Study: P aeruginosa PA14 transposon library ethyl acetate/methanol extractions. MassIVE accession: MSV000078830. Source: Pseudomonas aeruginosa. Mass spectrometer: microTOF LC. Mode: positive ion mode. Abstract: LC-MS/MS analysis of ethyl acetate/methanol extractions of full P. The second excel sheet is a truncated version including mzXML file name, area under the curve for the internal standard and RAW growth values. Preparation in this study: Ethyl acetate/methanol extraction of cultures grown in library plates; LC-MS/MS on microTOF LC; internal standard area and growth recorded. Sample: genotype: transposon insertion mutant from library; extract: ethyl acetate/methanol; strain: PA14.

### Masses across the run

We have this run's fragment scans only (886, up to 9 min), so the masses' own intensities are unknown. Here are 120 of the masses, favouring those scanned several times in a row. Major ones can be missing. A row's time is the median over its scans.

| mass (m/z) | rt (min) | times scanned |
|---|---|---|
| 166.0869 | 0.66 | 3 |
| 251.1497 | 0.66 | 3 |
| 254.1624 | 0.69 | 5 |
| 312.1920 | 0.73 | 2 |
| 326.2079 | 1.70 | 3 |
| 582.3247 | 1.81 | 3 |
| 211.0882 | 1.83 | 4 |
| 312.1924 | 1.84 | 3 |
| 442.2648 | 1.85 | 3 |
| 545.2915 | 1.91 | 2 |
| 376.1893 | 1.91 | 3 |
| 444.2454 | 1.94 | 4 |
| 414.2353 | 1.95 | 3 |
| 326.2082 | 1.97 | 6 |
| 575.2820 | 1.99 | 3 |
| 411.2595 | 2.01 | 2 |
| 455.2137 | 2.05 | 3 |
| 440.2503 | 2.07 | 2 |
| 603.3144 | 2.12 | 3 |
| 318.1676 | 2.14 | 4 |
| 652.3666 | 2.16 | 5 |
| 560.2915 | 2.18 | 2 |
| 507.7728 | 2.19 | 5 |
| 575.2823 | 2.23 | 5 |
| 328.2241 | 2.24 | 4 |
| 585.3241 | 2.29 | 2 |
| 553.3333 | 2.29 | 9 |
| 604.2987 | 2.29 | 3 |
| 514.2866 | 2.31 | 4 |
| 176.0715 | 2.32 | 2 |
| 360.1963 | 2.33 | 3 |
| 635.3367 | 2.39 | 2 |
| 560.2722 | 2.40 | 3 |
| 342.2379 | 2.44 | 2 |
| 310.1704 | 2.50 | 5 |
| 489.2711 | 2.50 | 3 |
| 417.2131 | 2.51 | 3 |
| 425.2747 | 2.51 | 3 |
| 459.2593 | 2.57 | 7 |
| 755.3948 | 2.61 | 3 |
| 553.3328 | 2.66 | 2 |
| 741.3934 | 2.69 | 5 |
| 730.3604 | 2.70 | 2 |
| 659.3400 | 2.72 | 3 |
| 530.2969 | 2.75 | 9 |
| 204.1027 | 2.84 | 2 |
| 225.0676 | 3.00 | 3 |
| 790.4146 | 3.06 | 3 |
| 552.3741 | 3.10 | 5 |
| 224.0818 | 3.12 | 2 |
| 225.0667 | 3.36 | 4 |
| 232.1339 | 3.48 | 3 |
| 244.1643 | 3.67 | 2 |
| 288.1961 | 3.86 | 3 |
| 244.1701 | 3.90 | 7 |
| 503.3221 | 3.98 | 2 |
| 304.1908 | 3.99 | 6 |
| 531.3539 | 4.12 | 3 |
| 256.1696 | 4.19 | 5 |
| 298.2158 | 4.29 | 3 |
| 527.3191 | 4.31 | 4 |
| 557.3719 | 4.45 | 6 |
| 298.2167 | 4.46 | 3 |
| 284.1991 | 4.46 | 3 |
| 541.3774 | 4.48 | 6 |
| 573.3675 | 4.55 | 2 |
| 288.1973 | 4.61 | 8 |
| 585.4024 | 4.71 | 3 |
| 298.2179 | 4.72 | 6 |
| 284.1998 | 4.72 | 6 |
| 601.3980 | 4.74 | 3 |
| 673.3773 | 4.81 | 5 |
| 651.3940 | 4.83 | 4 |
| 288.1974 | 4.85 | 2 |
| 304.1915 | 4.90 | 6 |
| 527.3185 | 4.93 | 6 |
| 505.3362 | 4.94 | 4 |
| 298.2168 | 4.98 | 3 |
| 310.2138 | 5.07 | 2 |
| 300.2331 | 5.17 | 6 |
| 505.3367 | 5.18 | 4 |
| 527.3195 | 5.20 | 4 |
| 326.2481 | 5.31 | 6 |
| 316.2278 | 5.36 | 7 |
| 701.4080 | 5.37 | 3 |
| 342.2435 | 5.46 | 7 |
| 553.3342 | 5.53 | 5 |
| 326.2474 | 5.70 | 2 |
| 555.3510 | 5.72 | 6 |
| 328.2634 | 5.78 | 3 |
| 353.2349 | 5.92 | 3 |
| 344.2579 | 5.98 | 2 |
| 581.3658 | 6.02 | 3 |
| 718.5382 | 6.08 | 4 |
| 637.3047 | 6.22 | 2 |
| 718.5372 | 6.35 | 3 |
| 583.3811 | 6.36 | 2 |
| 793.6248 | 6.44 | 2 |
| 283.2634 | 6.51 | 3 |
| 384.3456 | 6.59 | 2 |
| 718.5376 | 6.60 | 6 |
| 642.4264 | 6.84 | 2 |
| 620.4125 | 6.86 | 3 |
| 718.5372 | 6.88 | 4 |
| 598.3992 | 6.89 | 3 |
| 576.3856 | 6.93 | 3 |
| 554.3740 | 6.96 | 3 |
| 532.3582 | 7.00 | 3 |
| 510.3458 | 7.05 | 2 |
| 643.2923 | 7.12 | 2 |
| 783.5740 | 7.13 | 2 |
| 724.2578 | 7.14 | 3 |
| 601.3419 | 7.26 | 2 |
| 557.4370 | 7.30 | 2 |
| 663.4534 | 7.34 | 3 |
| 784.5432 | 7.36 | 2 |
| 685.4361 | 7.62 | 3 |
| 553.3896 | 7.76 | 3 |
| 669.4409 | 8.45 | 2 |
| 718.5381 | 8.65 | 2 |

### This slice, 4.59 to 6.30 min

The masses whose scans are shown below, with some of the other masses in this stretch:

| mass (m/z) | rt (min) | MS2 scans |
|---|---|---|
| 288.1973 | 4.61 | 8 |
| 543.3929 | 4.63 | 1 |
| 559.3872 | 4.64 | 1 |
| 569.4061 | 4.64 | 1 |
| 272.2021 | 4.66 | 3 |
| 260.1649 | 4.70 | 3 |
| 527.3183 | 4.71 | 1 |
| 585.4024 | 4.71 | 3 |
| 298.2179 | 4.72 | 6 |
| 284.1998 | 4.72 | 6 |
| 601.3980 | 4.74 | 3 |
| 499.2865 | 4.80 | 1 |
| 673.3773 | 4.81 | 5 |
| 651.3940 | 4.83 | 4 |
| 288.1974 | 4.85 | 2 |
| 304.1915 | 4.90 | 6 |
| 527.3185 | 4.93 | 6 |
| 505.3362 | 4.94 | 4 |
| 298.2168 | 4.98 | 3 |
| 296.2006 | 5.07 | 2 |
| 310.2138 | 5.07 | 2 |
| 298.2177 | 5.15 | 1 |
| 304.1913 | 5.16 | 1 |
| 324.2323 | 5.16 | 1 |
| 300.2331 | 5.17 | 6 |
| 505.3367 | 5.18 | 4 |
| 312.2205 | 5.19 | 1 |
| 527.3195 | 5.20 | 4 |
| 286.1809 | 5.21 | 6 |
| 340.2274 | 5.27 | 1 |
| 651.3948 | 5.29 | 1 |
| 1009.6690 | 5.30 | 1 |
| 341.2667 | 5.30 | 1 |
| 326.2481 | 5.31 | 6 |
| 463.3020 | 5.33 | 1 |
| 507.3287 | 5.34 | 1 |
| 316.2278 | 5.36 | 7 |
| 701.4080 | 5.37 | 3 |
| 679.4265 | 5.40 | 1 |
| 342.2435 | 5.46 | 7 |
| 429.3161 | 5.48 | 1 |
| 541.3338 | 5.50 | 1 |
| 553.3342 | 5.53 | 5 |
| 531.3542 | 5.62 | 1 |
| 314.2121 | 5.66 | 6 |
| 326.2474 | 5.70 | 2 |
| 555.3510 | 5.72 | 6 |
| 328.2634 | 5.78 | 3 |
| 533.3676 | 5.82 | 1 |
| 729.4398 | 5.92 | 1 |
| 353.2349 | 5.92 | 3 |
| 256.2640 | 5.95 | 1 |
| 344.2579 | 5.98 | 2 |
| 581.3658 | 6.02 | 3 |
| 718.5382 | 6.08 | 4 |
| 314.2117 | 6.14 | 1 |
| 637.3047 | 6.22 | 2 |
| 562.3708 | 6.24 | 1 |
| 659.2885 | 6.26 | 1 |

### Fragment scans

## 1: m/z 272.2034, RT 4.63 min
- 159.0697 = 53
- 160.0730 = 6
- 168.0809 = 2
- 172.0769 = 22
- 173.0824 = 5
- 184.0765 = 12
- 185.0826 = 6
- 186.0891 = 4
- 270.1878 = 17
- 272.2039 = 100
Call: Ion formula C18H26NO+; adduct and structure open.

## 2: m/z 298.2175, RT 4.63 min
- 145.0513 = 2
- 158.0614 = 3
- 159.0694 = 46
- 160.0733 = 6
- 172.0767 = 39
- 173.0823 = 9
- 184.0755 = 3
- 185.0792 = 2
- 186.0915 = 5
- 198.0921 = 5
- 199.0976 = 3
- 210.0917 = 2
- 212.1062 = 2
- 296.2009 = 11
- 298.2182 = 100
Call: [M+H]+ of C20H27NO; a weak lead is CCCCCCCCC=CCc1cc(=O)c2ccccc2[nH]1 or something close to it. Class: Quinolines and derivatives.
Peak formulas, by exact mass:
  m/z 158.0614 C10H8NO+
  m/z 172.0767 C11H10NO+
  m/z 184.0755 C12H10NO+
  m/z 186.0915 C12H12NO+
  m/z 198.0921 C13H12NO+
  m/z 212.1062 C14H14NO+ (loss of C6H14)
  m/z 298.2182 precursor

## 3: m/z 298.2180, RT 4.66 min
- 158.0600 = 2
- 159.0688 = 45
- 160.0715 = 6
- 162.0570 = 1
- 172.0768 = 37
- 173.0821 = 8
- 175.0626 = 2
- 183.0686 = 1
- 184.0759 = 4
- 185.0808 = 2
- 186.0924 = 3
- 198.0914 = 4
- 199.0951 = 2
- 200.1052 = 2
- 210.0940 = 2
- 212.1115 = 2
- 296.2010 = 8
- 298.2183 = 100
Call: [M+H]+ of C20H27NO; a weak lead is CCCCCCCCC=CCc1cc(=O)c2ccccc2[nH]1 or something close to it.
Peak formulas, by exact mass:
  m/z 158.0600 C10H8NO+
  m/z 172.0768 C11H10NO+
  m/z 184.0759 C12H10NO+
  m/z 186.0924 C12H12NO+
  m/z 198.0914 C13H12NO+
  m/z 200.1052 C13H14NO+ (loss of C7H14)
  m/z 298.2183 precursor

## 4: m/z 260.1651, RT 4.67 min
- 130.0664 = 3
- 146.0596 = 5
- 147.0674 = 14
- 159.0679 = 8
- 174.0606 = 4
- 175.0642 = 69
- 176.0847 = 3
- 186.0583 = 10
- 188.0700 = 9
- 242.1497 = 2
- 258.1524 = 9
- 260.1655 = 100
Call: [M+H]+ of C16H21NO2; best candidate, uncertain: 2-heptyl-3-hydroxy-4(1H)-Quinolone, CCCCCCCc1nc2ccccc2c(O)c1O.
Structure candidates for C16H21NO2 [M+H]+, most likely first:
  2-heptyl-3-hydroxy-4(1H)-Quinolone, CCCCCCCc1nc2ccccc2c(O)c1O 0.51
  not listed 0.49
Peak formulas, by exact mass:
  m/z 130.0664 C9H8N+
  m/z 146.0596 C9H8NO+
  m/z 188.0700 C11H10NO2+ (loss of C5H12)
  m/z 260.1655 precursor

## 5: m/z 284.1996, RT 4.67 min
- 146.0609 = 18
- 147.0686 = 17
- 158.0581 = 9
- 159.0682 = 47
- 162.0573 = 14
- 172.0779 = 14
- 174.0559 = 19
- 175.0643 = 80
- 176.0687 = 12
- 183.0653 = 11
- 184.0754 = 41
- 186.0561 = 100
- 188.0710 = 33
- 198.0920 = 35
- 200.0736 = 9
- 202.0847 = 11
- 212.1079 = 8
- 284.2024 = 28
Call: Reads as calcium adduct ion (CaC13H30N3O+).

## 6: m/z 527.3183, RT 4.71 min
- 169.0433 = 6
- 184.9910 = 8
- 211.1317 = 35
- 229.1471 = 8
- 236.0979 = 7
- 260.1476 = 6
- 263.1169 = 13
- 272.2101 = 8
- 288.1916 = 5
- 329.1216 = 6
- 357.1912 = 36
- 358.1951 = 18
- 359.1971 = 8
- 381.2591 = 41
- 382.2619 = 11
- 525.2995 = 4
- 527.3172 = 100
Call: Likely Rha-C10-C10, CCCCCCCC(CC(=O)O)OC(=O)CC(CCCCCCC)OC1OC(C)C(O)C(O)C1O or a close isomer (C26H48O9, [M+Na]+). Class: Fatty Acyls.
Peak formulas, by exact mass:
  m/z 329.1216 C13H22NaO8+
  m/z 381.2591 C20H38NaO5+
  m/z 527.3172 precursor

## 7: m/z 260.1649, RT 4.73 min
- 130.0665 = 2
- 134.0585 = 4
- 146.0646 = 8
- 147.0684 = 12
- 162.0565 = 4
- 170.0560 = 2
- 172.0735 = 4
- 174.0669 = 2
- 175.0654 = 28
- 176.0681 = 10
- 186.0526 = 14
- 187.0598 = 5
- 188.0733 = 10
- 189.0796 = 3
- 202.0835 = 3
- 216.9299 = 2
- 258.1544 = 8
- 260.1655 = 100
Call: Likely formula C16H21NO2 ([M+H]+, ion C16H22NO2+).

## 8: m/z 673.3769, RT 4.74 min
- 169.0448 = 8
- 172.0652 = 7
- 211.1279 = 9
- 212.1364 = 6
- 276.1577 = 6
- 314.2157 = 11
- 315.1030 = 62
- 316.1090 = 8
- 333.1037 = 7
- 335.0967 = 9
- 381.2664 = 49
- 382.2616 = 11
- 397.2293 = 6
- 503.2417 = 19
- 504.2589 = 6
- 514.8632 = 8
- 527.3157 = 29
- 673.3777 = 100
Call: [M+Na]+ of C32H58O13; a weak lead is Rha-Rha-C10-C10, CCCCCCCC(CC(=O)O)OC(=O)CC(CCCCCCC)OC1OC(C)C(O)C(O)C1OC1OC(C)C(O)C(O)C1O or something close to it. Class: Fatty Acyls.
Peak formulas, by exact mass:
  m/z 211.1279 C10H20NaO3+
  m/z 333.1037 C10H21O12+
  m/z 381.2664 C22H37O5+
  m/z 503.2417 C22H40NaO11+
  m/z 527.3157 C26H48NaO9+
  m/z 673.3777 precursor

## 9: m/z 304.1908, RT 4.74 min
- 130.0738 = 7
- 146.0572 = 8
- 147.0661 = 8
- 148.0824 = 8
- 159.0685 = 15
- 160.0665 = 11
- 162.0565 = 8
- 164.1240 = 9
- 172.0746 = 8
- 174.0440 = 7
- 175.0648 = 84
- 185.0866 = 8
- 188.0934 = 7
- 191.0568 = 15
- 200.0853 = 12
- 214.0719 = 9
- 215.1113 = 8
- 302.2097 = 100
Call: Ion formula C18H26NO3+; adduct and structure open. Class: Quinolines and derivatives. This scan alone may not settle the call.
Peak formulas, by exact mass:
  m/z 162.0565 C9H8NO2+
  m/z 172.0746 C11H10NO+

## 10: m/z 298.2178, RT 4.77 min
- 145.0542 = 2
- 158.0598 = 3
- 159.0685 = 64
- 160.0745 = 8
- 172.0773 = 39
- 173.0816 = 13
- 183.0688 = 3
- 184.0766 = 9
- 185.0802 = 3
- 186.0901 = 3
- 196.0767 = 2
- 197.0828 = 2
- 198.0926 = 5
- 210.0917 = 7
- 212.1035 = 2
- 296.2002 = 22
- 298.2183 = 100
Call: [M+H]+ of C20H27NO; a weak lead is CCCCCCCCC=CCc1cc(=O)c2ccccc2[nH]1 or something close to it. Class: Quinolines and derivatives.
Peak formulas, by exact mass:
  m/z 158.0598 C10H8NO+
  m/z 172.0773 C11H10NO+
  m/z 184.0766 C12H10NO+
  m/z 186.0901 C12H12NO+
  m/z 198.0926 C13H12NO+
  m/z 298.2183 precursor

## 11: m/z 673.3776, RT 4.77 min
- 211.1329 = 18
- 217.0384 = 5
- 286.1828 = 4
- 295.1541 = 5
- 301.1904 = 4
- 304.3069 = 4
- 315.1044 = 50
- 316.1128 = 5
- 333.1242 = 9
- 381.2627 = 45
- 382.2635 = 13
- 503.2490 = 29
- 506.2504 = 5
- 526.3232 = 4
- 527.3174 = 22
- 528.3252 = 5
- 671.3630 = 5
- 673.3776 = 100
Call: [M+Na]+ of C32H58O13; a weak lead is Rha-Rha-C10-C10, CCCCCCCC(CC(=O)O)OC(=O)CC(CCCCCCC)OC1OC(C)C(O)C(O)C1OC1OC(C)C(O)C(O)C1O or something close to it. Class: Fatty Acyls.
Peak formulas, by exact mass:
  m/z 211.1329 C12H19O3+
  m/z 527.3174 C26H48NaO9+
  m/z 673.3776 precursor

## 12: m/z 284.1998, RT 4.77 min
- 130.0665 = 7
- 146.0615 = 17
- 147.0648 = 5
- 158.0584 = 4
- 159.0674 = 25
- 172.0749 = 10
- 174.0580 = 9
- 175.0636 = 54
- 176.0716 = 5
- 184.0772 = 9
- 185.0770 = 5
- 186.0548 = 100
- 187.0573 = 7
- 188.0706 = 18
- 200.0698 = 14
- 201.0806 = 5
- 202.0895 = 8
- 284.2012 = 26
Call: Reads as calcium adduct ion (CaC13H30N3O+).

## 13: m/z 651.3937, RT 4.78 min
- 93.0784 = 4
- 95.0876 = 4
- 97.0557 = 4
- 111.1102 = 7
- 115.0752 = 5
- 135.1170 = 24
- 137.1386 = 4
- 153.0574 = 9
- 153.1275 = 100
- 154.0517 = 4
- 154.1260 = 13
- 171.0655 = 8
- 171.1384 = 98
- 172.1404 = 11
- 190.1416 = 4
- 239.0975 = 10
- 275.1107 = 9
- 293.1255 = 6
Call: Elutes with scan 8, and the two masses fit one molecule, C32H58O13, as [M+Na]+ there and [M+H]+ here. [M+H]+ of C32H58O13; a weak lead is Rha-Rha-C10-C10, CCCCCCCC(CC(=O)O)OC(=O)CC(CCCCCCC)OC1OC(C)C(O)C(O)C1OC1OC(C)C(O)C(O)C1O or something close to it. Class: Fatty Acyls.
Peak formulas, by exact mass:
  m/z 115.0752 C6H11O2+
  m/z 135.1170 C10H15+
  m/z 153.1275 C10H17O+
  m/z 171.0655 C8H11O4+
  m/z 171.1384 C10H19O2+
  m/z 275.1107 C12H19O7+
  m/z 293.1255 C12H21O8+

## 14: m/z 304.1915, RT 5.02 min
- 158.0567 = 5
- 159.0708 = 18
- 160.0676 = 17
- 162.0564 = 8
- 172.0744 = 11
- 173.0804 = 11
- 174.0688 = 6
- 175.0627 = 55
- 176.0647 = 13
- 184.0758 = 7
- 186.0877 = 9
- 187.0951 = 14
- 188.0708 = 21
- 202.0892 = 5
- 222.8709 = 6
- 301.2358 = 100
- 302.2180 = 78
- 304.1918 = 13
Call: Ion formula probably C18H26NO3+. This scan alone may not settle the call. Some main peaks are unassigned, so the spectrum may be mixed.

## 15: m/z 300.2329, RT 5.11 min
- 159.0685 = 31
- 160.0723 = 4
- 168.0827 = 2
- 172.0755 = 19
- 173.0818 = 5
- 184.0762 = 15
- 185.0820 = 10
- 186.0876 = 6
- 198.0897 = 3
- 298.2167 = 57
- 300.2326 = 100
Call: Ion formula C20H30NO+; adduct and structure open.

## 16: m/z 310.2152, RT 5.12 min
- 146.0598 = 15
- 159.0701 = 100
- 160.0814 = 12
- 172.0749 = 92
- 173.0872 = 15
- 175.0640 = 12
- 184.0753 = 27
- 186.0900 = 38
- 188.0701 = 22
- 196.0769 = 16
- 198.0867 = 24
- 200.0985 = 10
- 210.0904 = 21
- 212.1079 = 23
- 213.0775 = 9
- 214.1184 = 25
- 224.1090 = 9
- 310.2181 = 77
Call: Likely formula C21H27NO ([M+H]+, ion C21H28NO+). Class: Quinolines and derivatives.
Structure candidates for C21H27NO [M+H]+, most likely first:
  CCCCCC=CCC=CCCc1cc(=O)c2ccccc2[nH]1 (in silico) 0.12
  1-methyl-2-undeca-1,5-dienylquinolin-4-one, CCCCCC=CCCC=Cc1cc(=O)c2ccccc2n1C 0.03
  not listed 0.85
Peak formulas, by exact mass:
  m/z 146.0598 C9H8NO+
  m/z 172.0749 C11H10NO+
  m/z 184.0753 C12H10NO+
  m/z 186.0900 C12H12NO+
  m/z 196.0769 C13H10NO+
  m/z 210.0904 C14H12NO+
  m/z 212.1079 C14H14NO+ (loss of C7H14)
  m/z 224.1090 C15H14NO+ (loss of C6H14)
  m/z 310.2181 precursor

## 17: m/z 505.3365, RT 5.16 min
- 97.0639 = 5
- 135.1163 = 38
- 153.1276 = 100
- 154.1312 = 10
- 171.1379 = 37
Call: Likely Rha-C10-C10, CCCCCCCC(CC(=O)O)OC(=O)CC(CCCCCCC)OC1OC(C)C(O)C(O)C1O or a close isomer (C26H48O9, [M+H]+). Class: Fatty Acyls.
Peak formulas, by exact mass:
  m/z 97.0639 C6H9O+
  m/z 135.1163 C10H15+
  m/z 153.1276 C10H17O+
  m/z 171.1379 C10H19O2+

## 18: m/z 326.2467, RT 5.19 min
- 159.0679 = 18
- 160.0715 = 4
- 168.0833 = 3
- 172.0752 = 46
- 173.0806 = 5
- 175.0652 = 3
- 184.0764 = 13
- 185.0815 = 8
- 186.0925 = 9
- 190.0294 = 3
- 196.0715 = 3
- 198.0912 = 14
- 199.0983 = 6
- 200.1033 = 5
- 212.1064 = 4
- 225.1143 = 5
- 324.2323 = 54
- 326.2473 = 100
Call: Likely formula C22H31NO ([M+H]+, ion C22H32NO+).
Peak formulas, by exact mass:
  m/z 172.0752 C11H10NO+
  m/z 184.0764 C12H10NO+
  m/z 186.0925 C12H12NO+
  m/z 198.0912 C13H12NO+
  m/z 212.1064 C14H14NO+
  m/z 326.2473 precursor

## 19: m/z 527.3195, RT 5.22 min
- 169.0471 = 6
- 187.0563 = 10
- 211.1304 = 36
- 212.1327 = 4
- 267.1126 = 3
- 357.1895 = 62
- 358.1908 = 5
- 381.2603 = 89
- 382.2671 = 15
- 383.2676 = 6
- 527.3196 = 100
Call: Elutes with scan 17, and the two masses fit one molecule, C26H48O9, as [M+H]+ there and [M+Na]+ here. Likely Rha-C10-C10, CCCCCCCC(CC(=O)O)OC(=O)CC(CCCCCCC)OC1OC(C)C(O)C(O)C1O or a close isomer (C26H48O9, [M+Na]+). Class: Fatty Acyls.
Peak formulas, by exact mass:
  m/z 169.0471 C6H10NaO4+
  m/z 381.2603 C20H38NaO5+
  m/z 527.3196 precursor

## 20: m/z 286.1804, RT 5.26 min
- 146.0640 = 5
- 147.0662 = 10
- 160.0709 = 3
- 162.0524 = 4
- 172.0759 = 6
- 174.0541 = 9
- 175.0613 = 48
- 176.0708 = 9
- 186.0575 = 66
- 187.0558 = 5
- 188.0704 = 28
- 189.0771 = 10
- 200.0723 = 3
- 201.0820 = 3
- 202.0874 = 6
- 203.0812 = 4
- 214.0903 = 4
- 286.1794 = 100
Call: Reads as calcium adduct ion (CaC15H29NNa+).

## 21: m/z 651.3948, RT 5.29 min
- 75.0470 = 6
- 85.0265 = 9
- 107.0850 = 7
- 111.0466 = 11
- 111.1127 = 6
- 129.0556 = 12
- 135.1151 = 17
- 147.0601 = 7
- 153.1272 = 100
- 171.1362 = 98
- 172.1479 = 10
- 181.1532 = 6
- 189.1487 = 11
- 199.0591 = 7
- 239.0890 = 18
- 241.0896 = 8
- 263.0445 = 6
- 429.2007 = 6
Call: [M+H]+ of C32H58O13; a weak lead is Rha-Rha-C10-C10, CCCCCCCC(CC(=O)O)OC(=O)CC(CCCCCCC)OC1OC(C)C(O)C(O)C1OC1OC(C)C(O)C(O)C1O or something close to it. Class: Fatty Acyls.
Peak formulas, by exact mass:
  m/z 85.0265 C4H5O2+
  m/z 107.0850 C8H11+
  m/z 129.0556 C6H9O3+
  m/z 135.1151 C10H15+
  m/z 153.1272 C10H17O+
  m/z 171.1362 C10H19O2+
  m/z 189.1487 C10H21O3+
  m/z 199.0591 C9H11O5+
  m/z 239.0890 C12H15O5+
  m/z 241.0896 C8H17O8+
  m/z 429.2007 C17H33O12+

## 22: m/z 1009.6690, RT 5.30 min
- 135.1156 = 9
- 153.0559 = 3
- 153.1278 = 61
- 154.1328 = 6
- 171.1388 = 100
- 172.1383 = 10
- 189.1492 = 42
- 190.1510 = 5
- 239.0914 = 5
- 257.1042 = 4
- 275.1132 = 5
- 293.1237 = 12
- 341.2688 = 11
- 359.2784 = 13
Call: Ion formula probably C52H97O18+.
Peak formulas, by exact mass:
  m/z 135.1156 C10H15+
  m/z 153.1278 C10H17O+
  m/z 171.1388 C10H19O2+
  m/z 189.1492 C10H21O3+
  m/z 239.0914 C12H15O5+
  m/z 275.1132 C12H19O7+
  m/z 293.1237 C12H21O8+
  m/z 341.2688 C20H37O4+
  m/z 359.2784 C20H39O5+

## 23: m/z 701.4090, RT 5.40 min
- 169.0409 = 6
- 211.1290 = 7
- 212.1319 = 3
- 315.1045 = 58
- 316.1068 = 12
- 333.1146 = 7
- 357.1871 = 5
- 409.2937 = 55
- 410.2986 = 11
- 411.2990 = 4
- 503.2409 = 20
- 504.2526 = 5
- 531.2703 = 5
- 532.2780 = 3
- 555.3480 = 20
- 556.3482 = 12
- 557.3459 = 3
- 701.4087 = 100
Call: [M+Na]+ of C34H62O13; a weak lead is CCCCCCCCCC(CC(=O)O)OC(=O)CC(CCCCCCC)OC1OC(C)C(O)C(O)C1OC1OC(C)C(O)C(O)C1O or something close to it.
Structure candidates for C34H62O13 [M+Na]+, most likely first:
  CCCCCCCCCC(CC(=O)O)OC(=O)CC(CCCCCCC)OC1OC(C)C(O)C(O)C1OC1OC(C)C(O)C(O)C1O 0.38
  not listed 0.62
Peak formulas, by exact mass:
  m/z 211.1290 C10H20NaO3+
  m/z 503.2409 C22H40NaO11+
  m/z 555.3480 C28H52NaO9+
  m/z 701.4087 precursor

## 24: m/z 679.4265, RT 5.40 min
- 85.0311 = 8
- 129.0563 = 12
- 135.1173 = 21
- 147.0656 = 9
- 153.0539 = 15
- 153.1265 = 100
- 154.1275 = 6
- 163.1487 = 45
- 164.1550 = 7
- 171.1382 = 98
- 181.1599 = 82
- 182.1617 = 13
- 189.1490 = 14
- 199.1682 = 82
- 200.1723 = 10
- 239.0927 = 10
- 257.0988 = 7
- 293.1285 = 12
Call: Comes out with scan 23, and together they fit one molecule, C34H62O13, as [M+Na]+ there and [M+H]+ here. Without that clue: [M+H]+ of C34H62O13; a weak lead is CCCCCCCCCC(CC(=O)OC(CCCCCCC)CC(=O)O)OC1OC(C)C(O)C(O)C1OC1OC(C)C(O)C(O)C1O or something close to it. Class: Fatty Acyls.
Structure candidates for C34H62O13 [M+H]+, most likely first:
  CCCCCCCCCC(CC(=O)OC(CCCCCCC)CC(=O)O)OC1OC(C)C(O)C(O)C1OC1OC(C)C(O)C(O)C1O 0.18
  CCCCCCCCCC(CC(=O)O)OC(=O)CC(CCCCCCC)OC1OC(C)C(O)C(O)C1OC1OC(C)C(O)C(O)C1O 0.14
  not listed 0.68
Peak formulas, by exact mass:
  m/z 129.0563 C6H9O3+
  m/z 135.1173 C10H15+
  m/z 147.0656 C6H11O4+
  m/z 153.0539 C8H9O3+
  m/z 153.1265 C10H17O+
  m/z 163.1487 C12H19+
  m/z 171.1382 C10H19O2+
  m/z 181.1599 C12H21O+
  m/z 189.1490 C10H21O3+
  m/z 199.1682 C12H23O2+
  m/z 239.0927 C12H15O5+

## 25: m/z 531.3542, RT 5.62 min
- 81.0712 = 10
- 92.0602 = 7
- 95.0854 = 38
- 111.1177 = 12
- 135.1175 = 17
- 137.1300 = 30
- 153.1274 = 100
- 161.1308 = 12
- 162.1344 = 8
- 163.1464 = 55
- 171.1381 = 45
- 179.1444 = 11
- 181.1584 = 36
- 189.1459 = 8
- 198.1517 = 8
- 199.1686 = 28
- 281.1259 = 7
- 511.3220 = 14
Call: Ion formula probably C28H51O9+. This scan alone may not settle the call.
Structure candidates for C28H50O9 [M+H]+, most likely first:
  CCCCC=CCCCC(CC(=O)OC(CCCCCCC)CC(=O)O)OC1OC(C)C(O)C(O)C1O 0.22
  CCCCCCC=CCC(CC(=O)OC(CCCCCCC)CC(=O)O)OC1OC(C)C(O)C(O)C1O 0.20
  not listed 0.58
Peak formulas, by exact mass:
  m/z 81.0712 C6H9+
  m/z 95.0854 C7H11+
  m/z 111.1177 C8H15+
  m/z 135.1175 C10H15+
  m/z 153.1274 C10H17O+
  m/z 161.1308 C12H17+
  m/z 163.1464 C12H19+
  m/z 171.1381 C10H19O2+
  m/z 179.1444 C12H19O+
  m/z 181.1584 C12H21O+
  m/z 199.1686 C12H23O2+
  m/z 281.1259 C11H21O8+

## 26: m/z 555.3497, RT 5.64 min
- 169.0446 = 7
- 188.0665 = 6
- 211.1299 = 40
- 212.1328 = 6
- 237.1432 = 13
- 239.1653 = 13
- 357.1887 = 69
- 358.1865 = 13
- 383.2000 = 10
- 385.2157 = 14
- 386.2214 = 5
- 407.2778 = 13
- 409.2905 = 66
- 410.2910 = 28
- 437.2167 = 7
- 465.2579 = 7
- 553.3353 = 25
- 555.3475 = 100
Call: [M+Na]+ of C28H52O9; a weak lead is CCCCCCCCCC(CC(=O)O)OC(=O)CC(CCCCCCC)OC1OC(C)C(O)C(O)C1O or something close to it.
Structure candidates for C28H52O9 [M+Na]+, most likely first:
  CCCCCCCCCC(CC(=O)O)OC(=O)CC(CCCCCCC)OC1OC(C)C(O)C(O)C1O 0.40
  CCCCCCCCCC(CC(=O)OC(CCCCCCC)CC(=O)O)OC1OC(C)C(O)C(O)C1O 0.15
  not listed 0.45
Peak formulas, by exact mass:
  m/z 211.1299 C10H20NaO3+
  m/z 237.1432 C12H22NaO3+
  m/z 239.1653 C14H23O3+
  m/z 383.2000 C18H32NaO7+
  m/z 385.2157 C18H34NaO7+
  m/z 407.2778 C22H40NaO5+
  m/z 409.2905 C22H42NaO5+
  m/z 555.3475 precursor

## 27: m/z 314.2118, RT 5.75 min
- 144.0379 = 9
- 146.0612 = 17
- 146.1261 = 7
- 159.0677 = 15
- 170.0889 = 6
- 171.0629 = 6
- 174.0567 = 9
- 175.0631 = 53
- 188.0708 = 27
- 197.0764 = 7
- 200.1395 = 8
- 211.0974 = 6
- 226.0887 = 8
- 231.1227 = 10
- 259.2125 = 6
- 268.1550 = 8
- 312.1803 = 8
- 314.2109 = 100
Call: Likely formula C20H27NO2 ([M+H]+, ion C20H28NO2+). Class: Quinolines and derivatives.
Structure candidates for C20H27NO2 [M+H]+, most likely first:
  1-hydroxy-2-[(Z)-undec-4-enyl]quinolin-4-one, CCCCCCC=CCCCc1cc(=O)c2ccccc2n1O 0.21
  1-methoxy-3-methyl-2-[(E)-non-2-enyl]quinolin-4-one, CCCCCCC=CCc1c(C)c(=O)c2ccccc2n1OC 0.06
  not listed 0.73
Peak formulas, by exact mass:
  m/z 146.0612 C9H8NO+
  m/z 174.0567 C10H8NO2+
  m/z 188.0708 C11H10NO2+
  m/z 314.2109 precursor

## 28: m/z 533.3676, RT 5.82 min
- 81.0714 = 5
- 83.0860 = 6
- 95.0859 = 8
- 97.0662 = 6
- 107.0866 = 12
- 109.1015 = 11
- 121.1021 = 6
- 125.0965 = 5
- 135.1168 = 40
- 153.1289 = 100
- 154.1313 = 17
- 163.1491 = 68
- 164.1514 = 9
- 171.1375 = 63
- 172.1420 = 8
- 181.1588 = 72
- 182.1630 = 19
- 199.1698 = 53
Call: [M+H]+ of C28H52O9; a weak lead is CCCCCCCCCC(CC(=O)OC(CCCCCCC)CC(=O)O)OC1OC(C)C(O)C(O)C1O or something close to it. Class: Fatty Acyls.
Structure candidates for C28H52O9 [M+H]+, most likely first:
  CCCCCCCCCC(CC(=O)OC(CCCCCCC)CC(=O)O)OC1OC(C)C(O)C(O)C1O 0.26
  CCCCCCCCCC(CC(=O)O)OC(=O)CC(CCCCCCC)OC1OC(C)C(O)C(O)C1O 0.18
  not listed 0.56
Peak formulas, by exact mass:
  m/z 81.0714 C6H9+
  m/z 83.0860 C6H11+
  m/z 95.0859 C7H11+
  m/z 97.0662 C6H9O+
  m/z 107.0866 C8H11+
  m/z 109.1015 C8H13+
  m/z 121.1021 C9H13+
  m/z 125.0965 C8H13O+
  m/z 135.1168 C10H15+
  m/z 153.1289 C10H17O+
  m/z 163.1491 C12H19+
  m/z 171.1375 C10H19O2+
  m/z 181.1588 C12H21O+
  m/z 199.1698 C12H23O2+

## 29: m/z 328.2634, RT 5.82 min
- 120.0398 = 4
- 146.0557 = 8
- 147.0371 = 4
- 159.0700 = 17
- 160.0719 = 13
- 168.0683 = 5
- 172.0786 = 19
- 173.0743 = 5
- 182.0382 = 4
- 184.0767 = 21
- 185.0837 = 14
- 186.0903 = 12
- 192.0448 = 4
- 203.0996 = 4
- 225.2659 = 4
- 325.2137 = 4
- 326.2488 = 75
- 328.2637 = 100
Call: Ion formula probably C22H34NO+. This scan alone may not settle the call.

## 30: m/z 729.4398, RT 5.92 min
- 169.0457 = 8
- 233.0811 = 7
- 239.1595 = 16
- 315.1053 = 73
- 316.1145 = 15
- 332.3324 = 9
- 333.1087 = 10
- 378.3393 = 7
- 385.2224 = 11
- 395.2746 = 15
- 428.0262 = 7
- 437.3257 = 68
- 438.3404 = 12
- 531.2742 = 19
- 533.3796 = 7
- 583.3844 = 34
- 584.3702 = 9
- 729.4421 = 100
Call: Likely formula C36H66O13 ([M+Na]+, ion C36H66NaO13+).
Structure candidates for C36H66O13 [M+Na]+, most likely first:
  CCCCCCCCCC(CC(=O)O)OC(=O)CC(CCCCCCCCC)OC1OC(C)C(O)C(O)C1OC1OC(C)C(O)C(O)C1O 0.48
  not listed 0.52
Peak formulas, by exact mass:
  m/z 169.0457 C6H10NaO4+
  m/z 233.0811 C13H13O4+
  m/z 239.1595 C12H24NaO3+
  m/z 533.3796 C30H54NaO6+
  m/z 729.4421 precursor

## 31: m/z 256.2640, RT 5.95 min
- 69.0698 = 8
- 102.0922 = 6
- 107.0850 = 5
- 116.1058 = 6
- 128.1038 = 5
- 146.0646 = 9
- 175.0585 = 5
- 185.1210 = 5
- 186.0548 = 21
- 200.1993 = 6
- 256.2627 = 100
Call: Ion formula probably C16H34NO+.

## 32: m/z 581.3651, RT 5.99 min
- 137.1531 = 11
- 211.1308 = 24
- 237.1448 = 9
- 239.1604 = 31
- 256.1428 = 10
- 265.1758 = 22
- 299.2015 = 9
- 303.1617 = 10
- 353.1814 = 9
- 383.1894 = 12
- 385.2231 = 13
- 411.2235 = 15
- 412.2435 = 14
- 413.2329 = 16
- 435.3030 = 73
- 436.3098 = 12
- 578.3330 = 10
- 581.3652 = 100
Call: Likely formula C30H54O9 ([M+Na]+, ion C30H54NaO9+). This scan alone may not settle the call.
Structure candidates for C30H54O9 [M+Na]+, most likely first:
  CCCCCCCC=CC(CC(=O)O)OC(=O)CC(CCCCCCCCC)OC1OC(C)C(O)C(O)C1O (in silico) 0.11
  CCCCCCC=CCCCC(CC(=O)OC(CCCCCCC)CC(=O)O)OC1OC(C)C(O)C(O)C1O 0.04
  not listed 0.85
Peak formulas, by exact mass:
  m/z 237.1448 C12H22NaO3+
  m/z 239.1604 C12H24NaO3+
  m/z 265.1758 C14H26NaO3+
  m/z 303.1617 C18H23O4+
  m/z 353.1814 C15H29O9+
  m/z 435.3030 C24H44NaO5+
  m/z 581.3652 precursor

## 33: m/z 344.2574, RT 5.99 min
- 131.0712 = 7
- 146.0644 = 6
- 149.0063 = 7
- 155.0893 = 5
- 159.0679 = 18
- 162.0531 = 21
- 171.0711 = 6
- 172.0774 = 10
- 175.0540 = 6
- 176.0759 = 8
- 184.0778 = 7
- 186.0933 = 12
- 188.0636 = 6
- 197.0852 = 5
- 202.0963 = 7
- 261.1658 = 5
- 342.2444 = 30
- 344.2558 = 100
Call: Ion formula probably C22H34NO2+. This scan alone may not settle the call.

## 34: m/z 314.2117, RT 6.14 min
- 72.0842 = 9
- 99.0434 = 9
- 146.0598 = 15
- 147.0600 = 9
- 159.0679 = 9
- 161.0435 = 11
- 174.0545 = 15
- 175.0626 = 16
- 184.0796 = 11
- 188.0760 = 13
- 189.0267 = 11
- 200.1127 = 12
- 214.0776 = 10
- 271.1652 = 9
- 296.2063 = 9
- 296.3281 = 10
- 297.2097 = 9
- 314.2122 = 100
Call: Ion formula probably C20H28NO2+.

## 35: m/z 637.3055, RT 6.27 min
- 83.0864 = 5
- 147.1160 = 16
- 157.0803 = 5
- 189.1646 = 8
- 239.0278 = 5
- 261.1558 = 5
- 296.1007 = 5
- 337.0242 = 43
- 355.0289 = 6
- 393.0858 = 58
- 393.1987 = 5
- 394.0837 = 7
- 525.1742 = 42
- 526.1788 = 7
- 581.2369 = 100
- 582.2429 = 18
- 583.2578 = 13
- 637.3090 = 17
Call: Ion formula probably C33H51O8P2+.
Structure candidates for C33H50O8P2 [M+H]+, most likely first:
  CC(C)(C)c1ccc(OP2(=O)OCC3(CO2)COP(=O)(Oc2ccc(C(C)(C)C)cc2C(C)(C)C)OC3)c(C(C)(C)C)c1 0.47
  not listed 0.53
Peak formulas, by exact mass:
  m/z 83.0864 C6H11+
  m/z 147.1160 C11H15+
  m/z 189.1646 C14H21+
  m/z 393.0858 C15H23O8P2+
  m/z 525.1742 C25H35O8P2+
  m/z 581.2369 C29H43O8P2+ (loss of C4H8)
  m/z 583.2578 C29H45O8P2+ (loss of C4H6)
  m/z 637.3090 precursor

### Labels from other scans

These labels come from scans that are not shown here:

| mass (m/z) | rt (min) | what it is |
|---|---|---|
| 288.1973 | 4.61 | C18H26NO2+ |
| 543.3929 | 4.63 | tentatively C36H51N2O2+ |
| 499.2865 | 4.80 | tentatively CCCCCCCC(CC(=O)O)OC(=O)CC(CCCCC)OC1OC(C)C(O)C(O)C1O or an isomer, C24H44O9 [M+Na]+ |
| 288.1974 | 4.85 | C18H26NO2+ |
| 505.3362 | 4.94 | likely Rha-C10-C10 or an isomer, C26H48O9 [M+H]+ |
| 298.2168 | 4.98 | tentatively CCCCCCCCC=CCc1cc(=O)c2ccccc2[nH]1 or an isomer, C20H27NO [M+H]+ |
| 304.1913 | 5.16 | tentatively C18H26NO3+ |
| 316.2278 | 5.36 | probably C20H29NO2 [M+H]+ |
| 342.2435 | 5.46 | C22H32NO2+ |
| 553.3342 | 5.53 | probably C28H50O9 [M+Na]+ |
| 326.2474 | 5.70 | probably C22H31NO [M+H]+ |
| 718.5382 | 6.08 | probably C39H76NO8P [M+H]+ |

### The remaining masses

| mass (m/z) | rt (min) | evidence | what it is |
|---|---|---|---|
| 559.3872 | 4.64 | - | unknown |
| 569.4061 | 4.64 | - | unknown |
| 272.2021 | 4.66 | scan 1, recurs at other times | probably C18H26NO+ (perhaps background, or a peak's tail) |
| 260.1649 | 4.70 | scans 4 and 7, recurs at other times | tentatively 2-heptyl-3-hydroxy-4(1H)-Quinolone, C16H21NO2 [M+H]+ (perhaps background, or a peak's tail) |
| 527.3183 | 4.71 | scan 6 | likely Rha-C10-C10 or an isomer, C26H48O9 [M+Na]+ |
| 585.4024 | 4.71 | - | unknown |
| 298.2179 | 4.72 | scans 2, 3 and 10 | tentatively CCCCCCCCC=CCc1cc(=O)c2ccccc2[nH]1 or an isomer, C20H27NO [M+H]+ |
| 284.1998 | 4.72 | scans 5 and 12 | probably a calcium adduct ion |
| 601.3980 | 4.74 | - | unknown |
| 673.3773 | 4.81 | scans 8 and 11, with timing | probably [M+Na]+ of the molecule that gives 651.3940 (tentatively Rha-Rha-C10-C10 or an isomer) |
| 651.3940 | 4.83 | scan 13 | tentatively Rha-Rha-C10-C10 or an isomer, C32H58O13 [M+H]+ |
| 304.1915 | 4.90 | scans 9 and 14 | probably C18H26NO3+ |
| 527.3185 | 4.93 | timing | probably [M+Na]+ of the molecule that gives 505.3362 (likely Rha-C10-C10 or an isomer) |
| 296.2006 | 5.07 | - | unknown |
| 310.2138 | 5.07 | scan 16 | probably C21H27NO [M+H]+ |
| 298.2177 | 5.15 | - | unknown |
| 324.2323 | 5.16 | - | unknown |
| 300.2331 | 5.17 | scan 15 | probably C20H30NO+ |
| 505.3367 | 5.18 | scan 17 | likely Rha-C10-C10 or an isomer, C26H48O9 [M+H]+ |
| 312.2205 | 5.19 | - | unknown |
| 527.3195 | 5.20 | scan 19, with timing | probably [M+Na]+ of the molecule that gives 505.3367 (likely Rha-C10-C10 or an isomer) |
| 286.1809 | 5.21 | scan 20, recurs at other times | probably a calcium adduct ion (perhaps background, or a peak's tail) |
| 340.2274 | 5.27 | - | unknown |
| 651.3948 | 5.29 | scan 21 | tentatively Rha-Rha-C10-C10 or an isomer, C32H58O13 [M+H]+ |
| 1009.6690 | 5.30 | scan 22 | tentatively C52H97O18+ |
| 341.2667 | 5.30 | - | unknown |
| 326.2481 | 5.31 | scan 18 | probably C22H31NO [M+H]+ |
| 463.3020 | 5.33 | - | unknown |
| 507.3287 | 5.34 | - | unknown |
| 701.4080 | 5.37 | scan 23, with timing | tentatively CCCCCCCCCC(CC(=O)O)OC(=O)CC(CCCCCCC)OC1OC(C)C(O)C(O)C1OC1OC(C)C(O)C(O)C1O or an isomer, C34H62O13 [M+Na]+, though it may just be [M+Na]+ of the molecule that gives 679.4265 (C34H62O13) |
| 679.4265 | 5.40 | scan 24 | tentatively CCCCCCCCCC(CC(=O)OC(CCCCCCC)CC(=O)O)OC1OC(C)C(O)C(O)C1OC1OC(C)C(O)C(O)C1O or an isomer, C34H62O13 [M+H]+ |
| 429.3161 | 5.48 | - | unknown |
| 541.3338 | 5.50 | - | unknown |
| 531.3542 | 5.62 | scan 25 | tentatively C28H51O9+ |
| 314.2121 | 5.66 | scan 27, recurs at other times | probably C20H27NO2 [M+H]+ (perhaps background, or a peak's tail) |
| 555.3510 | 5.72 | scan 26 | tentatively CCCCCCCCCC(CC(=O)O)OC(=O)CC(CCCCCCC)OC1OC(C)C(O)C(O)C1O or an isomer, C28H52O9 [M+Na]+ |
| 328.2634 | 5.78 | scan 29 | tentatively C22H34NO+ |
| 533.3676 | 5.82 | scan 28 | tentatively CCCCCCCCCC(CC(=O)OC(CCCCCCC)CC(=O)O)OC1OC(C)C(O)C(O)C1O or an isomer, C28H52O9 [M+H]+ |
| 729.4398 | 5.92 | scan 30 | probably C36H66O13 [M+Na]+ |
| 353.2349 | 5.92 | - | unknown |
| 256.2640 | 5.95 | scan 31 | tentatively C16H34NO+ |
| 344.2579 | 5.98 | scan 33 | tentatively C22H34NO2+ |
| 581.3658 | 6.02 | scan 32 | probably C30H54O9 [M+Na]+ |
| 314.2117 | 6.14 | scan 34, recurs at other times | tentatively C20H28NO2+ (perhaps background, or a peak's tail) |
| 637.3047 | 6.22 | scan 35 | tentatively C33H51O8P2+ |
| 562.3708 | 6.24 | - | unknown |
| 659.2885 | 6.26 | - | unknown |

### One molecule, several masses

- At 4.83 min, 2 masses probably come from one molecule, tentatively Rha-Rha-C10-C10 or an isomer (C32H58O13): 651.3940 [M+H]+ and 673.3773 [M+Na]+.
- At 4.94 min, 2 masses probably come from one molecule, likely Rha-C10-C10 or an isomer (C26H48O9): 505.3362 [M+H]+ and 527.3185 [M+Na]+.
- At 5.18 min, 2 masses probably come from one molecule, likely Rha-C10-C10 or an isomer (C26H48O9): 505.3367 [M+H]+ and 527.3195 [M+Na]+.